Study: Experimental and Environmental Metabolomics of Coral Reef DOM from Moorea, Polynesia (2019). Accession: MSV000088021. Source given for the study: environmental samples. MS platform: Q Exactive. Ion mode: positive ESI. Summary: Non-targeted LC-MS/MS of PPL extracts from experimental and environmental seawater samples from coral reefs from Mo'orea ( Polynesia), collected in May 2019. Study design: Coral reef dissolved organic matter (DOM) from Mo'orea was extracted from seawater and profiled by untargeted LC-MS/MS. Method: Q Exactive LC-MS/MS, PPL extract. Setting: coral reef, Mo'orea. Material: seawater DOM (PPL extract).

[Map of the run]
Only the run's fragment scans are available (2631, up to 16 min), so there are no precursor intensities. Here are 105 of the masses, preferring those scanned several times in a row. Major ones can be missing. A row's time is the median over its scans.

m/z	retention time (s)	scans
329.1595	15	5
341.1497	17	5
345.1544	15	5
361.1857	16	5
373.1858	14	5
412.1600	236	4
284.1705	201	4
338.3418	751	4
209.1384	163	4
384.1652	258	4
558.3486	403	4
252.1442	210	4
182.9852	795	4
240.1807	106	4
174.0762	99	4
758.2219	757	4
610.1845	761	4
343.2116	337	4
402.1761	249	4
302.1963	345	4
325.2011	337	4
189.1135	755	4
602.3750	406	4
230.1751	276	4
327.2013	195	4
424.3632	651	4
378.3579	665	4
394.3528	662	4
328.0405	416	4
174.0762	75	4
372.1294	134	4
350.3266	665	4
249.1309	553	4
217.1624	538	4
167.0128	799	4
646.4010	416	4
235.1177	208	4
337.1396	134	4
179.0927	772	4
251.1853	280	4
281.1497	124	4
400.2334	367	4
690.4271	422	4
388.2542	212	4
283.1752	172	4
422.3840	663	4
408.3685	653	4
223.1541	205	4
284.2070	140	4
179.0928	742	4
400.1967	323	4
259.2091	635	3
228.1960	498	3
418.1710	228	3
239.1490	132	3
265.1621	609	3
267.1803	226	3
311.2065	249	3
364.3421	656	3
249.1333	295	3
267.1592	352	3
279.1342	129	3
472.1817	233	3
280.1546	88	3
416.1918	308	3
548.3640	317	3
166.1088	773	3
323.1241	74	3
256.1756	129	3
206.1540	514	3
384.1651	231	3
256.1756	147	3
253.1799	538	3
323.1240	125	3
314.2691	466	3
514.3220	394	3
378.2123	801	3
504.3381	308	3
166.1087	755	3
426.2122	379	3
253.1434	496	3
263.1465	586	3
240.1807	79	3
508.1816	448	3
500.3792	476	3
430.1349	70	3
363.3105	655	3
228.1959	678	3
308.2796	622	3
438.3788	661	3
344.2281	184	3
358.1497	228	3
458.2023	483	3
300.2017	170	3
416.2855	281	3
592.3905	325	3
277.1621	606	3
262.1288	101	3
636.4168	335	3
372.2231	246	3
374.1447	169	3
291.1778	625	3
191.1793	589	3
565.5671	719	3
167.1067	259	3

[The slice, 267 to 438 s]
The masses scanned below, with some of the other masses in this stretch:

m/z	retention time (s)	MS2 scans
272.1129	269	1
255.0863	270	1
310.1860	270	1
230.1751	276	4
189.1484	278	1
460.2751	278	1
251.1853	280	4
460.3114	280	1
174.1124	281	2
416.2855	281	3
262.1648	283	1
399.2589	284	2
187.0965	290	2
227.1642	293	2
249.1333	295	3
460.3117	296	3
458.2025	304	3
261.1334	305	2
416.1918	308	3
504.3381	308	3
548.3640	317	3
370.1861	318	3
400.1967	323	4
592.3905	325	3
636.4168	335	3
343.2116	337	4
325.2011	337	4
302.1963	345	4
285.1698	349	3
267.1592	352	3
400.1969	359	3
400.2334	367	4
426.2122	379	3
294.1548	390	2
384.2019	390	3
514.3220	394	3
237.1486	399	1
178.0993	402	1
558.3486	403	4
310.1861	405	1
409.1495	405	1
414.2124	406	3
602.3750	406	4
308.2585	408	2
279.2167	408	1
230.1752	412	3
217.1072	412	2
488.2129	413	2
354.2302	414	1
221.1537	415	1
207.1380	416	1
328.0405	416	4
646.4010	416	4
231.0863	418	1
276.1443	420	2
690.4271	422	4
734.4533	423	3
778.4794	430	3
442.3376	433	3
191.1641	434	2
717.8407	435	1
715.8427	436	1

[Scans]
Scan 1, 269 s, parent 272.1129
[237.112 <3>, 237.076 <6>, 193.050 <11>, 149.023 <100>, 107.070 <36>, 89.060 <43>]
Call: [M+NH4]+ of C12H14O6; best candidate, uncertain: 2-[2-(2-hydroxyethoxy)ethoxycarbonyl]benzoic acid, O=C(O)c1ccccc1C(=O)OCCOCCO. Confidence 0.65. Class: Benzene and substituted derivatives.
Ranked candidates for C12H14O6 [M+NH4]+:
- 2-[2-(2-hydroxyethoxy)ethoxycarbonyl]benzoic acid, O=C(O)c1ccccc1C(=O)OCCOCCO, p=0.65
- not listed, p=0.35
Peaks:
- 89.060 C4H9O2+
- 107.070 C4H11O3+
- 149.023 C8H5O3+
- 193.050 C10H9O4+
- 237.076 C12H13O5+ loss of H2O + NH3

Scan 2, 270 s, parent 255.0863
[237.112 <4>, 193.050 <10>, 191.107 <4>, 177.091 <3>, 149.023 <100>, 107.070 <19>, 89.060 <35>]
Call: Elutes with scan 1, and together they fit one molecule, C12H14O6, as [M+NH4]+ there and [M+H]+ here. [M+H]+ of C12H14O6; best candidate, uncertain: 2-[2-(2-hydroxyethoxy)ethoxycarbonyl]benzoic acid, O=C(O)c1ccccc1C(=O)OCCOCCO. Confidence 0.56.
Ranked candidates for C12H14O6 [M+H]+:
- 2-[2-(2-hydroxyethoxy)ethoxycarbonyl]benzoic acid, O=C(O)c1ccccc1C(=O)OCCOCCO, p=0.56
- bis(2-hydroxyethyl) benzene-1,2-dicarboxylate, O=C(OCCO)c1ccccc1C(=O)OCCO, p=0.05
- not listed, p=0.39
Peaks:
- 89.060 C4H9O2+
- 107.070 C4H11O3+
- 149.023 C8H5O3+
- 193.050 C10H9O4+ loss of C2H6O2

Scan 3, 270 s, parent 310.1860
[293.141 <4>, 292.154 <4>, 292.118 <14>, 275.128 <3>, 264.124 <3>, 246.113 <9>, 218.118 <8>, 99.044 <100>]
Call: Best ion formula, uncertain: C13H28NO7+. Another ion of the same compound would help confirm this. Confidence 0.78.
Peaks:
- 99.044 C5H7O2+

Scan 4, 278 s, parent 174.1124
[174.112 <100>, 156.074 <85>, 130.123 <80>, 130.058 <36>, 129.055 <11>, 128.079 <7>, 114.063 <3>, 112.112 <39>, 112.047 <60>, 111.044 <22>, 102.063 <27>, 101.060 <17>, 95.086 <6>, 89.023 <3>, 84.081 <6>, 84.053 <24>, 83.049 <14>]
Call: Composition C8H16NO3+; not identified further. A better scan would help confirm this.

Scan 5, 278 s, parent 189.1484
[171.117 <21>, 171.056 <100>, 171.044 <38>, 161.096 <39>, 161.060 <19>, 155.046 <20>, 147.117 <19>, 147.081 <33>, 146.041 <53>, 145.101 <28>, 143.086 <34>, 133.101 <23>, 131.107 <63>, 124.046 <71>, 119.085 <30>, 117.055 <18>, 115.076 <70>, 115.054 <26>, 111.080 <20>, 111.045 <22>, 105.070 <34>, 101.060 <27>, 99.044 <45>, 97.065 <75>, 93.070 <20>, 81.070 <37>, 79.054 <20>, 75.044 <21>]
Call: Fragments with one fitting formula: 131.107 C7H15O2+, 117.055 C5H9O3+, 115.076 C6H11O2+, 101.060 C5H9O2+, 75.044 C3H7O2+.

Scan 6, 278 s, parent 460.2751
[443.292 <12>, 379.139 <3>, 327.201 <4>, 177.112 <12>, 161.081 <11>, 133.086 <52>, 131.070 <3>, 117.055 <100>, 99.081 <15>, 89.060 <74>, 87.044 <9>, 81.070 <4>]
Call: [M+NH4]+ of C19H38O11, probably COC(=O)COCCOCCOCCOCCOCCOCCOCCOCCO. Confidence 0.72.
Ranked candidates for C19H38O11 [M+NH4]+:
- COC(=O)COCCOCCOCCOCCOCCOCCOCCOCCO, p=0.72
- O=C(O)CCOCCOCCOCCOCCOCCOCCOCCOCCO, p=0.05
- not listed, p=0.23
Peaks:
- 87.044 C4H7O2+
- 89.060 C4H9O2+ from *CCOCCO
- 99.081 C6H11O+
- 117.055 C5H9O3+
- 133.086 C6H13O3+ from *CCOCCOCCO
- 161.081 C7H13O4+
- 177.112 C8H17O4+ from *CCOCCOCCOCCO

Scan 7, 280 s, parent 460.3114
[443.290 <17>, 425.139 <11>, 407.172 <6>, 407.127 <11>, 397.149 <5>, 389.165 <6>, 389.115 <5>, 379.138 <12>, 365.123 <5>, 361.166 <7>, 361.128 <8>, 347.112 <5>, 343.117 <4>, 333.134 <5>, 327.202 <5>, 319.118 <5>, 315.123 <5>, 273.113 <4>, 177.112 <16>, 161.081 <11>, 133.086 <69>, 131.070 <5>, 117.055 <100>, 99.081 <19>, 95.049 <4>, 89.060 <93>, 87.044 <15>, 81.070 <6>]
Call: Ion C20H46NO10+, likely [M+NH4]+ of C20H42O10; structure open. Confidence 0.80.
Peaks:
- 81.070 C6H9+
- 87.044 C4H7O2+
- 89.060 C4H9O2+
- 95.049 C6H7O+
- 99.081 C6H11O+
- 117.055 C5H9O3+
- 131.070 C6H11O3+
- 133.086 C6H13O3+
- 161.081 C7H13O4+
- 177.112 C8H17O4+
- 327.202 C14H31O8+

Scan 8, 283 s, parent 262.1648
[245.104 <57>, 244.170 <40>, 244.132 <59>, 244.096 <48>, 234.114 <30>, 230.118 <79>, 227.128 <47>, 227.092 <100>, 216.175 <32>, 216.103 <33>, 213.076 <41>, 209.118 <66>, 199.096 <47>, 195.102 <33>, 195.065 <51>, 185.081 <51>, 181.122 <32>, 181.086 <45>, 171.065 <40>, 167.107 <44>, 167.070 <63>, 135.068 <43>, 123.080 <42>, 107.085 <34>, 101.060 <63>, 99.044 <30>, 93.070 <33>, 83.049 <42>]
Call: Composition C12H24NO5+; not identified further. A better scan would help confirm this. Confidence 0.98.
Peaks:
- 83.049 C5H7O+
- 93.070 C7H9+
- 99.044 C5H7O2+
- 101.060 C5H9O2+
- 107.085 C8H11+
- 123.080 C8H11O+
- 167.070 C9H11O3+
- 167.107 C10H15O2+
- 181.086 C10H13O3+
- 181.122 C11H17O2+
- 185.081 C9H13O4+
- 195.102 C11H15O3+
- 199.096 C10H15O4+
- 209.118 C12H17O3+ loss of 2 H2O + NH3
- 227.128 C12H19O4+ loss of H2O + NH3

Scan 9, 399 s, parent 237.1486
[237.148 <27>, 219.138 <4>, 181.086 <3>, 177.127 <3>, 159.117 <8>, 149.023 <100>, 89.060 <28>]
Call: Ion C14H21O3+, likely [M+H]+ of C14H20O3; structure open. Much of the strong signal is not assigned to this ion.

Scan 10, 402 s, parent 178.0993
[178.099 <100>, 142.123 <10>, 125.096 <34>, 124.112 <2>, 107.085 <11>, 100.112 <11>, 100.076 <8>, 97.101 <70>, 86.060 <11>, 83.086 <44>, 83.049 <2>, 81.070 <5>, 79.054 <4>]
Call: [M+H]+ of C8H16ClNO; best candidate, uncertain: 8-chlorooctanamide, NC(=O)CCCCCCCCl. Confidence 0.64. Class: Fatty Acyls.
Ranked candidates for C8H16ClNO [M+H]+:
- 8-chlorooctanamide, NC(=O)CCCCCCCCl, p=0.64
- not listed, p=0.36
Peaks:
- 79.054 C6H7+
- 81.070 C6H9+
- 83.086 C6H11+ loss of C2H6ClNO
- 86.060 C4H8NO+ loss of C4H9Cl
- 97.101 C7H13+ loss of CH4ClNO
- 100.076 C5H10NO+ loss of C3H7Cl
- 100.112 C6H14N+ loss of C2H3ClO
- 142.123 C8H16NO+ loss of HCl
- 178.099 precursor

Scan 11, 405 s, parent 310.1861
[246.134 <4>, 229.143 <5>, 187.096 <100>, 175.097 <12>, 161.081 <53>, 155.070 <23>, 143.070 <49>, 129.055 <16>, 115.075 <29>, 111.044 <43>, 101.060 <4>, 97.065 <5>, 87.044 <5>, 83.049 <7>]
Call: Best ion formula, uncertain: C13H28NO7+. Confidence 0.64.
Peaks:
- 83.049 C5H7O+
- 87.044 C4H7O2+
- 97.065 C6H9O+
- 101.060 C5H9O2+
- 111.044 C6H7O2+
- 115.075 C6H11O2+
- 129.055 C6H9O3+
- 143.070 C7H11O3+
- 155.070 C8H11O3+
- 161.081 C7H13O4+
- 175.097 C8H15O4+
- 229.143 C12H21O4+

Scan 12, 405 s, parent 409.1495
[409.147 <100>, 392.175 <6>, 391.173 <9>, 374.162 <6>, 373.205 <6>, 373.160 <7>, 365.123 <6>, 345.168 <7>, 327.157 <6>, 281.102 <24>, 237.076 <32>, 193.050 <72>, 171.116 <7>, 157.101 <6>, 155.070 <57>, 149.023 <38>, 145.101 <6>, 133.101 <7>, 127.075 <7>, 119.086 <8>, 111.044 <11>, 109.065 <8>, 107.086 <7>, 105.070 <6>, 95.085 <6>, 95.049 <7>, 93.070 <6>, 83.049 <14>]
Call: Ion C20H25O9+, likely [M+H]+ of C20H24O9; structure open. Confidence 0.74.
Peaks:
- 83.049 C5H7O+
- 93.070 C7H9+
- 95.049 C6H7O+
- 95.085 C7H11+
- 105.070 C8H9+
- 107.086 C8H11+
- 109.065 C7H9O+
- 111.044 C6H7O2+
- 119.086 C9H11+
- 127.075 C7H11O2+
- 133.101 C10H13+
- 145.101 C11H13+
- 149.023 C8H5O3+
- 155.070 C8H11O3+
- 157.101 C12H13+
- 171.116 C13H15+
- 193.050 C10H9O4+
- 237.076 C12H13O5+
- 281.102 C14H17O6+
- 365.123 C18H21O8+ loss of C2H4O
- 409.147 precursor

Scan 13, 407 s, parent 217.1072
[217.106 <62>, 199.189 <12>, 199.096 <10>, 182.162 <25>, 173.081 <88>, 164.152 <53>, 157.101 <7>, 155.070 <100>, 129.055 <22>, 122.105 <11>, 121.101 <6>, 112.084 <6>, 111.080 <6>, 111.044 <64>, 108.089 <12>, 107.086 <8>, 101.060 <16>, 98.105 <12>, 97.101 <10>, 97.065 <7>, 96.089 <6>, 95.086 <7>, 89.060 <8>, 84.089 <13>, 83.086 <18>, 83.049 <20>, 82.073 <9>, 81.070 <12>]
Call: Best ion formula, uncertain: C10H17O5+. Confidence 0.81.
Peaks:
- 81.070 C6H9+
- 83.049 C5H7O+
- 83.086 C6H11+
- 89.060 C4H9O2+
- 95.086 C7H11+
- 97.065 C6H9O+
- 97.101 C7H13+
- 101.060 C5H9O2+
- 107.086 C8H11+
- 111.044 C6H7O2+
- 111.080 C7H11O+
- 121.101 C9H13+ loss of CH4O5
- 129.055 C6H9O3+ loss of C4H8O2
- 155.070 C8H11O3+ loss of C2H6O2
- 173.081 C8H13O4+ loss of C2H4O
- 199.096 C10H15O4+ loss of H2O
- 217.106 precursor

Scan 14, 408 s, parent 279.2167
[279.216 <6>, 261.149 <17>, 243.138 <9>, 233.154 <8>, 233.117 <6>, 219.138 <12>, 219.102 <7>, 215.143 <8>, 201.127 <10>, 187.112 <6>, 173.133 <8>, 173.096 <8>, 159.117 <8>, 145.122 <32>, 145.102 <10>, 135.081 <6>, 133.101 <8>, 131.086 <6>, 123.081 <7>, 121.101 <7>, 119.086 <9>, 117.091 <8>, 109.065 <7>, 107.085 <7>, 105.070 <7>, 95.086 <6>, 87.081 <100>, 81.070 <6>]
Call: Tentatively CCOCC(C)OCC(C)OCC(C)OCC(C)O or a related isomer (C14H30O5, [M+H]+). Confidence 0.50.
Ranked candidates for C14H30O5 [M+H]+:
- CCOCC(C)OCC(C)OCC(C)OCC(C)O, p=0.37
- 2-[2-[2-(2-ethoxypropoxy)propoxy]propoxy]propan-1-ol, CCOC(C)COC(C)COC(C)COC(C)CO, p=0.11
- not listed, p=0.52
Peaks:
- 81.070 C6H9+
- 87.081 C5H11O+
- 95.086 C7H11+
- 105.070 C8H9+
- 107.085 C8H11+
- 109.065 C7H9O+
- 117.091 C6H13O2+
- 119.086 C9H11+
- 121.101 C9H13+
- 123.081 C8H11O+
- 131.086 C10H11+
- 133.101 C10H13+
- 135.081 C9H11O+
- 145.102 C11H13+
- 145.122 C8H17O2+
- 279.216 precursor

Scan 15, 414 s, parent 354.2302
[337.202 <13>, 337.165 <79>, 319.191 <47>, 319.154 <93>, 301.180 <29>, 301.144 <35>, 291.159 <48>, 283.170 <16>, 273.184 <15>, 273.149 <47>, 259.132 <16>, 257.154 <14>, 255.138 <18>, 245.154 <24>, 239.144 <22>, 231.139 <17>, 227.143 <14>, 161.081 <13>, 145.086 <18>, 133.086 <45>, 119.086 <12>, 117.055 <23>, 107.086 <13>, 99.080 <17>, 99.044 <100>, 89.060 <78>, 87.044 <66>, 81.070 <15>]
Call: Likely calcium adduct ion: CaC16H37NO3Na+. Confidence 0.51.

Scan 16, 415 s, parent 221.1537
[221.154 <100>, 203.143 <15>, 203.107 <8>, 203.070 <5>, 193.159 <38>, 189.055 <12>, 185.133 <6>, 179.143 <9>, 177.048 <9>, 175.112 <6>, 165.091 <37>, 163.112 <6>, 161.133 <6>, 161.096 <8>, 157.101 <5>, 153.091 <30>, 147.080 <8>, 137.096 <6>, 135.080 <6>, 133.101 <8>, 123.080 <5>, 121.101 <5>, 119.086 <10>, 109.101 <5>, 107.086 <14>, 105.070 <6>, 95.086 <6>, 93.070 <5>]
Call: Composition C14H21O2+; not identified further. Confidence 1.00.
Peaks:
- 93.070 C7H9+
- 95.086 C7H11+
- 105.070 C8H9+
- 107.086 C8H11+
- 109.101 C8H13+
- 119.086 C9H11+
- 121.101 C9H13+
- 123.080 C8H11O+ loss of C6H10O
- 133.101 C10H13+ loss of C4H8O2
- 135.080 C9H11O+ loss of C5H10O
- 137.096 C9H13O+ loss of C5H8O
- 147.080 C10H11O+ loss of C4H10O
- 153.091 C9H13O2+ loss of C5H8
- 157.101 C12H13+
- 161.096 C11H13O+ loss of C3H8O
- 161.133 C12H17+ loss of C2H4O2
- 163.112 C11H15O+ loss of C3H6O
- 165.091 C10H13O2+ loss of C4H8
- 175.112 C12H15O+ loss of C2H6O
- 179.143 C12H19O+ loss of C2H2O
- 185.133 C14H17+ loss of 2 H2O
- 193.159 C13H21O+ loss of CO
- 203.143 C14H19O+ loss of H2O
- 221.154 precursor

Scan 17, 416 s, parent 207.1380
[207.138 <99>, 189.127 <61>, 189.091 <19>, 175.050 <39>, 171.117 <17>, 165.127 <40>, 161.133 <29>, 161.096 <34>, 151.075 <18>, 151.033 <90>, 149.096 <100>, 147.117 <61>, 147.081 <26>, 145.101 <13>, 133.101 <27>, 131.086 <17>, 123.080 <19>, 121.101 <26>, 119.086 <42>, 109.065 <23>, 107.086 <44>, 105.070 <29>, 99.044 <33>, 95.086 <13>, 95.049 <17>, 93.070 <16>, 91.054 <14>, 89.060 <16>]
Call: Composition C13H19O2+; not identified further. Confidence 1.00.
Peaks:
- 91.054 C7H7+
- 93.070 C7H9+
- 95.049 C6H7O+
- 95.086 C7H11+
- 99.044 C5H7O2+
- 105.070 C8H9+
- 107.086 C8H11+
- 109.065 C7H9O+ loss of C6H10O
- 119.086 C9H11+ loss of C4H8O2
- 121.101 C9H13+ loss of C4H6O2
- 123.080 C8H11O+ loss of C5H8O
- 131.086 C10H11+ loss of C3H8O2
- 133.101 C10H13+ loss of C3H6O2
- 145.101 C11H13+ loss of C2H6O2
- 147.081 C10H11O+ loss of C3H8O
- 147.117 C11H15+ loss of C2H4O2
- 149.096 C10H13O+ loss of C3H6O
- 151.075 C9H11O2+ loss of C4H8
- 161.096 C11H13O+ loss of C2H6O
- 161.133 C12H17+ loss of CH2O2
- 165.127 C11H17O+ loss of C2H2O
- 171.117 C13H15+ loss of 2 H2O
- 189.127 C13H17O+ loss of H2O
- 207.138 precursor

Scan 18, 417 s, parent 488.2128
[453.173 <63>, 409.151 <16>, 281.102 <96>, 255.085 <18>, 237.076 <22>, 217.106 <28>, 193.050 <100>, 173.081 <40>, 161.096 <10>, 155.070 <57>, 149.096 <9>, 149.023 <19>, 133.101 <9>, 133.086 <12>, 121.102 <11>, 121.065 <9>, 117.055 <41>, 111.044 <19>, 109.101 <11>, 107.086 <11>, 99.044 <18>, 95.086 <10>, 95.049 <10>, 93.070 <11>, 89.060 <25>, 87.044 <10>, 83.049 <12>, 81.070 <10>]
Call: Ion C22H34NO11+, likely [M+NH4]+ of C22H30O11; structure open. Confidence 0.70.
Peaks:
- 81.070 C6H9+
- 83.049 C5H7O+
- 87.044 C4H7O2+
- 89.060 C4H9O2+
- 93.070 C7H9+
- 95.049 C6H7O+
- 95.086 C7H11+
- 99.044 C5H7O2+
- 107.086 C8H11+
- 109.101 C8H13+
- 111.044 C6H7O2+
- 117.055 C5H9O3+
- 121.065 C8H9O+
- 121.102 C9H13+
- 133.086 C6H13O3+
- 133.101 C10H13+
- 149.023 C8H5O3+
- 149.096 C10H13O+
- 155.070 C8H11O3+
- 161.096 C11H13O+
- 173.081 C8H13O4+
- 193.050 C10H9O4+
- 237.076 C12H13O5+
- 281.102 C14H17O6+
- 409.151 C20H25O9+

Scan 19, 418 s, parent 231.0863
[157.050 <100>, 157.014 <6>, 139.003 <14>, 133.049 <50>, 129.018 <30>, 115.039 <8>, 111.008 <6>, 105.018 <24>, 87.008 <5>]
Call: Ion C10H15O6+, likely [M+H]+ of C10H14O6; structure open. Confidence 0.77.
Ranked candidates:
- 5-ethoxy-3-ethoxycarbonyl-3-hydroxy-5-oxopentanoic acid, CCOC(=O)CC(O)(CC(=O)O)C(=O)OCC as [M+H-H2O]+, p=0.07
- CCOC(=O)CC(=O)CC(=O)C(=O)OCC as [M+H]+ (in silico), p=0.06
- CCOC(=O)CC(O)(CC(=O)OCC)C(=O)O as [M+H-H2O]+, p=0.05
- not listed, p=0.82
Peaks:
- 87.008 C3H3O3+
- 105.018 C3H5O4+
- 111.008 C5H3O3+
- 115.039 C5H7O3+
- 129.018 C5H5O4+
- 133.049 C5H9O4+ loss of C5H6O2
- 157.014 C6H5O5+ loss of C4H10O
- 157.050 C7H9O4+ loss of C3H6O2

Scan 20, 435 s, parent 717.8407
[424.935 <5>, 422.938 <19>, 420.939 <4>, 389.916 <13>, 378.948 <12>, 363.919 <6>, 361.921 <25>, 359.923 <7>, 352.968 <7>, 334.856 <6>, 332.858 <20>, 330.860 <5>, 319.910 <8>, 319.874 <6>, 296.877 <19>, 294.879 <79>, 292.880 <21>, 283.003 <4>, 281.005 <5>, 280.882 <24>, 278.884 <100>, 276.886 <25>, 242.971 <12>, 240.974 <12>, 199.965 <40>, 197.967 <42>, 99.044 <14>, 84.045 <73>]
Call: Fragments with one fitting formula: 99.044 C5H7O2+, 84.045 C4H6NO+. Commonly read as 84.045 (glutamate or glutamine fragment), though other structures fit.

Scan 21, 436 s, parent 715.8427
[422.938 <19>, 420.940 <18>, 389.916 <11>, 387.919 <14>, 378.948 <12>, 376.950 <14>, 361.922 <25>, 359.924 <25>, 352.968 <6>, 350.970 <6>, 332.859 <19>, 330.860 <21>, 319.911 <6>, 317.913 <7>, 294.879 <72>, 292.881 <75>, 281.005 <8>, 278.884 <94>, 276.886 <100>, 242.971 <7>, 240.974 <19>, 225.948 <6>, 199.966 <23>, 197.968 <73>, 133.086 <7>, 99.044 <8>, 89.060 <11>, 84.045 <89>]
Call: Fragments with one fitting formula: 133.086 C6H13O3+, 99.044 C5H7O2+, 89.060 C4H9O2+, 84.045 C4H6NO+. Commonly read as 84.045 (glutamate or glutamine fragment), though other structures fit.

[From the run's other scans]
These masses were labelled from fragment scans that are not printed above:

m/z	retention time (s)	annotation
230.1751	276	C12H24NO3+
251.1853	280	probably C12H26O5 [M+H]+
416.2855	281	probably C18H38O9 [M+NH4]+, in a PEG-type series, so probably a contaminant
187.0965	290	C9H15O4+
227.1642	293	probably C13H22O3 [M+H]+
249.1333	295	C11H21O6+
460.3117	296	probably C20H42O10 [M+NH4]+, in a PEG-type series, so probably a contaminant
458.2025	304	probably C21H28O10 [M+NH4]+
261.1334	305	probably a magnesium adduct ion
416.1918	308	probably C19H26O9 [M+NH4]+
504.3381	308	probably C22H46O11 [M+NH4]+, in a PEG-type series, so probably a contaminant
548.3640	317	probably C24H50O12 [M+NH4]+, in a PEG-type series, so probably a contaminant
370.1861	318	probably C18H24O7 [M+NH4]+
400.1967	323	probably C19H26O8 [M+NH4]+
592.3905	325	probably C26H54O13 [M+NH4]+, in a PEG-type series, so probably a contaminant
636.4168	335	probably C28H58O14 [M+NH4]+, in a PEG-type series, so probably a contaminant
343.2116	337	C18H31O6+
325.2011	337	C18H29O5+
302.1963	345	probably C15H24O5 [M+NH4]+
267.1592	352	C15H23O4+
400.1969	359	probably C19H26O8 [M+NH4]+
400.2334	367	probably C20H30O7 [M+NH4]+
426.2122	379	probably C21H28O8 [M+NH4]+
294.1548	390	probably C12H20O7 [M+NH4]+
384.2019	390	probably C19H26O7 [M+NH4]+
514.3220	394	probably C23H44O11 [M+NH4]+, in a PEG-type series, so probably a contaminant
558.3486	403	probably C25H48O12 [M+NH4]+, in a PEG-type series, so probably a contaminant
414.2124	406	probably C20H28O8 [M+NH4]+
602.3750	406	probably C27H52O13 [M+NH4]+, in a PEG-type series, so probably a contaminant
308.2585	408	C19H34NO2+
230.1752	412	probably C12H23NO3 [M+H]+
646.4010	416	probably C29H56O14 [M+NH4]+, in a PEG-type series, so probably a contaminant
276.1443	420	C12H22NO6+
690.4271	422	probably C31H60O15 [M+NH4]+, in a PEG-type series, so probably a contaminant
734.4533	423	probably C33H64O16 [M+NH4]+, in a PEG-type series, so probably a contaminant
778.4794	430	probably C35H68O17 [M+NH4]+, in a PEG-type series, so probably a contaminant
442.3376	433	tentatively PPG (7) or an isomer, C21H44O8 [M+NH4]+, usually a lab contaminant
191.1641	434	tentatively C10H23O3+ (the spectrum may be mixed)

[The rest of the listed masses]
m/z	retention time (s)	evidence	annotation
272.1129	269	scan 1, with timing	probably [M+NH4]+ of the molecule that gives 255.0863 (C12H14O6), usually a lab contaminant
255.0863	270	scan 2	tentatively 2-[2-(2-hydroxyethoxy)ethoxycarbonyl]benzoic acid, C12H14O6 [M+H]+, usually a lab contaminant
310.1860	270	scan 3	tentatively C13H28NO7+
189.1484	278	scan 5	unknown
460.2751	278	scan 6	likely COC(=O)COCCOCCOCCOCCOCCOCCOCCOCCO, C19H38O11 [M+NH4]+, usually a lab contaminant
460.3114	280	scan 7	probably C20H42O10 [M+NH4]+, in a PEG-type series, so probably a contaminant
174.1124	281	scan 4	probably C8H16NO3+
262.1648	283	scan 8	probably C12H24NO5+
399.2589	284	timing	probably [M+H]+ of the molecule that gives 416.2855 (C18H38O9), in a PEG-type series, so probably a contaminant
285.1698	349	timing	probably [M+H]+ of the molecule that gives 302.1963 (C15H24O5)
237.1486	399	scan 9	probably C14H20O3 [M+H]+ (the spectrum may be mixed)
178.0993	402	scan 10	tentatively 8-chlorooctanamide, C8H16ClNO [M+H]+
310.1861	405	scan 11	tentatively C13H28NO7+
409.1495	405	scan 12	probably C20H24O9 [M+H]+
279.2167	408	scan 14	tentatively CCOCC(C)OCC(C)OCC(C)OCC(C)O or an isomer, C14H30O5 [M+H]+, usually a lab contaminant
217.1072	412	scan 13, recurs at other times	tentatively C10H17O5+ (perhaps background, or a peak's tail)
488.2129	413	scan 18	probably C22H30O11 [M+NH4]+
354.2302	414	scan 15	probably a calcium adduct ion
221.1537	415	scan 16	C14H21O2+
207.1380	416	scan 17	C13H19O2+
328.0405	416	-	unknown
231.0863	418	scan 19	probably C10H14O6 [M+H]+
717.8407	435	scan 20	unknown
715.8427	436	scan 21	unknown

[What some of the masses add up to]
- At 270 s, 2 masses probably come from one molecule, tentatively 2-[2-(2-hydroxyethoxy)ethoxycarbonyl]benzoic acid (C12H14O6), usually a lab contaminant: 255.0863 [M+H]+ and 272.1129 [M+NH4]+.
- At 281 s, 2 masses probably come from one molecule, C18H38O9, in a PEG-type series, so probably a contaminant: 416.2855 [M+NH4]+ and 399.2589 [M+H]+.
- At 345 s, 2 masses probably come from one molecule, C15H24O5: 302.1963 [M+NH4]+ and 285.1698 [M+H]+.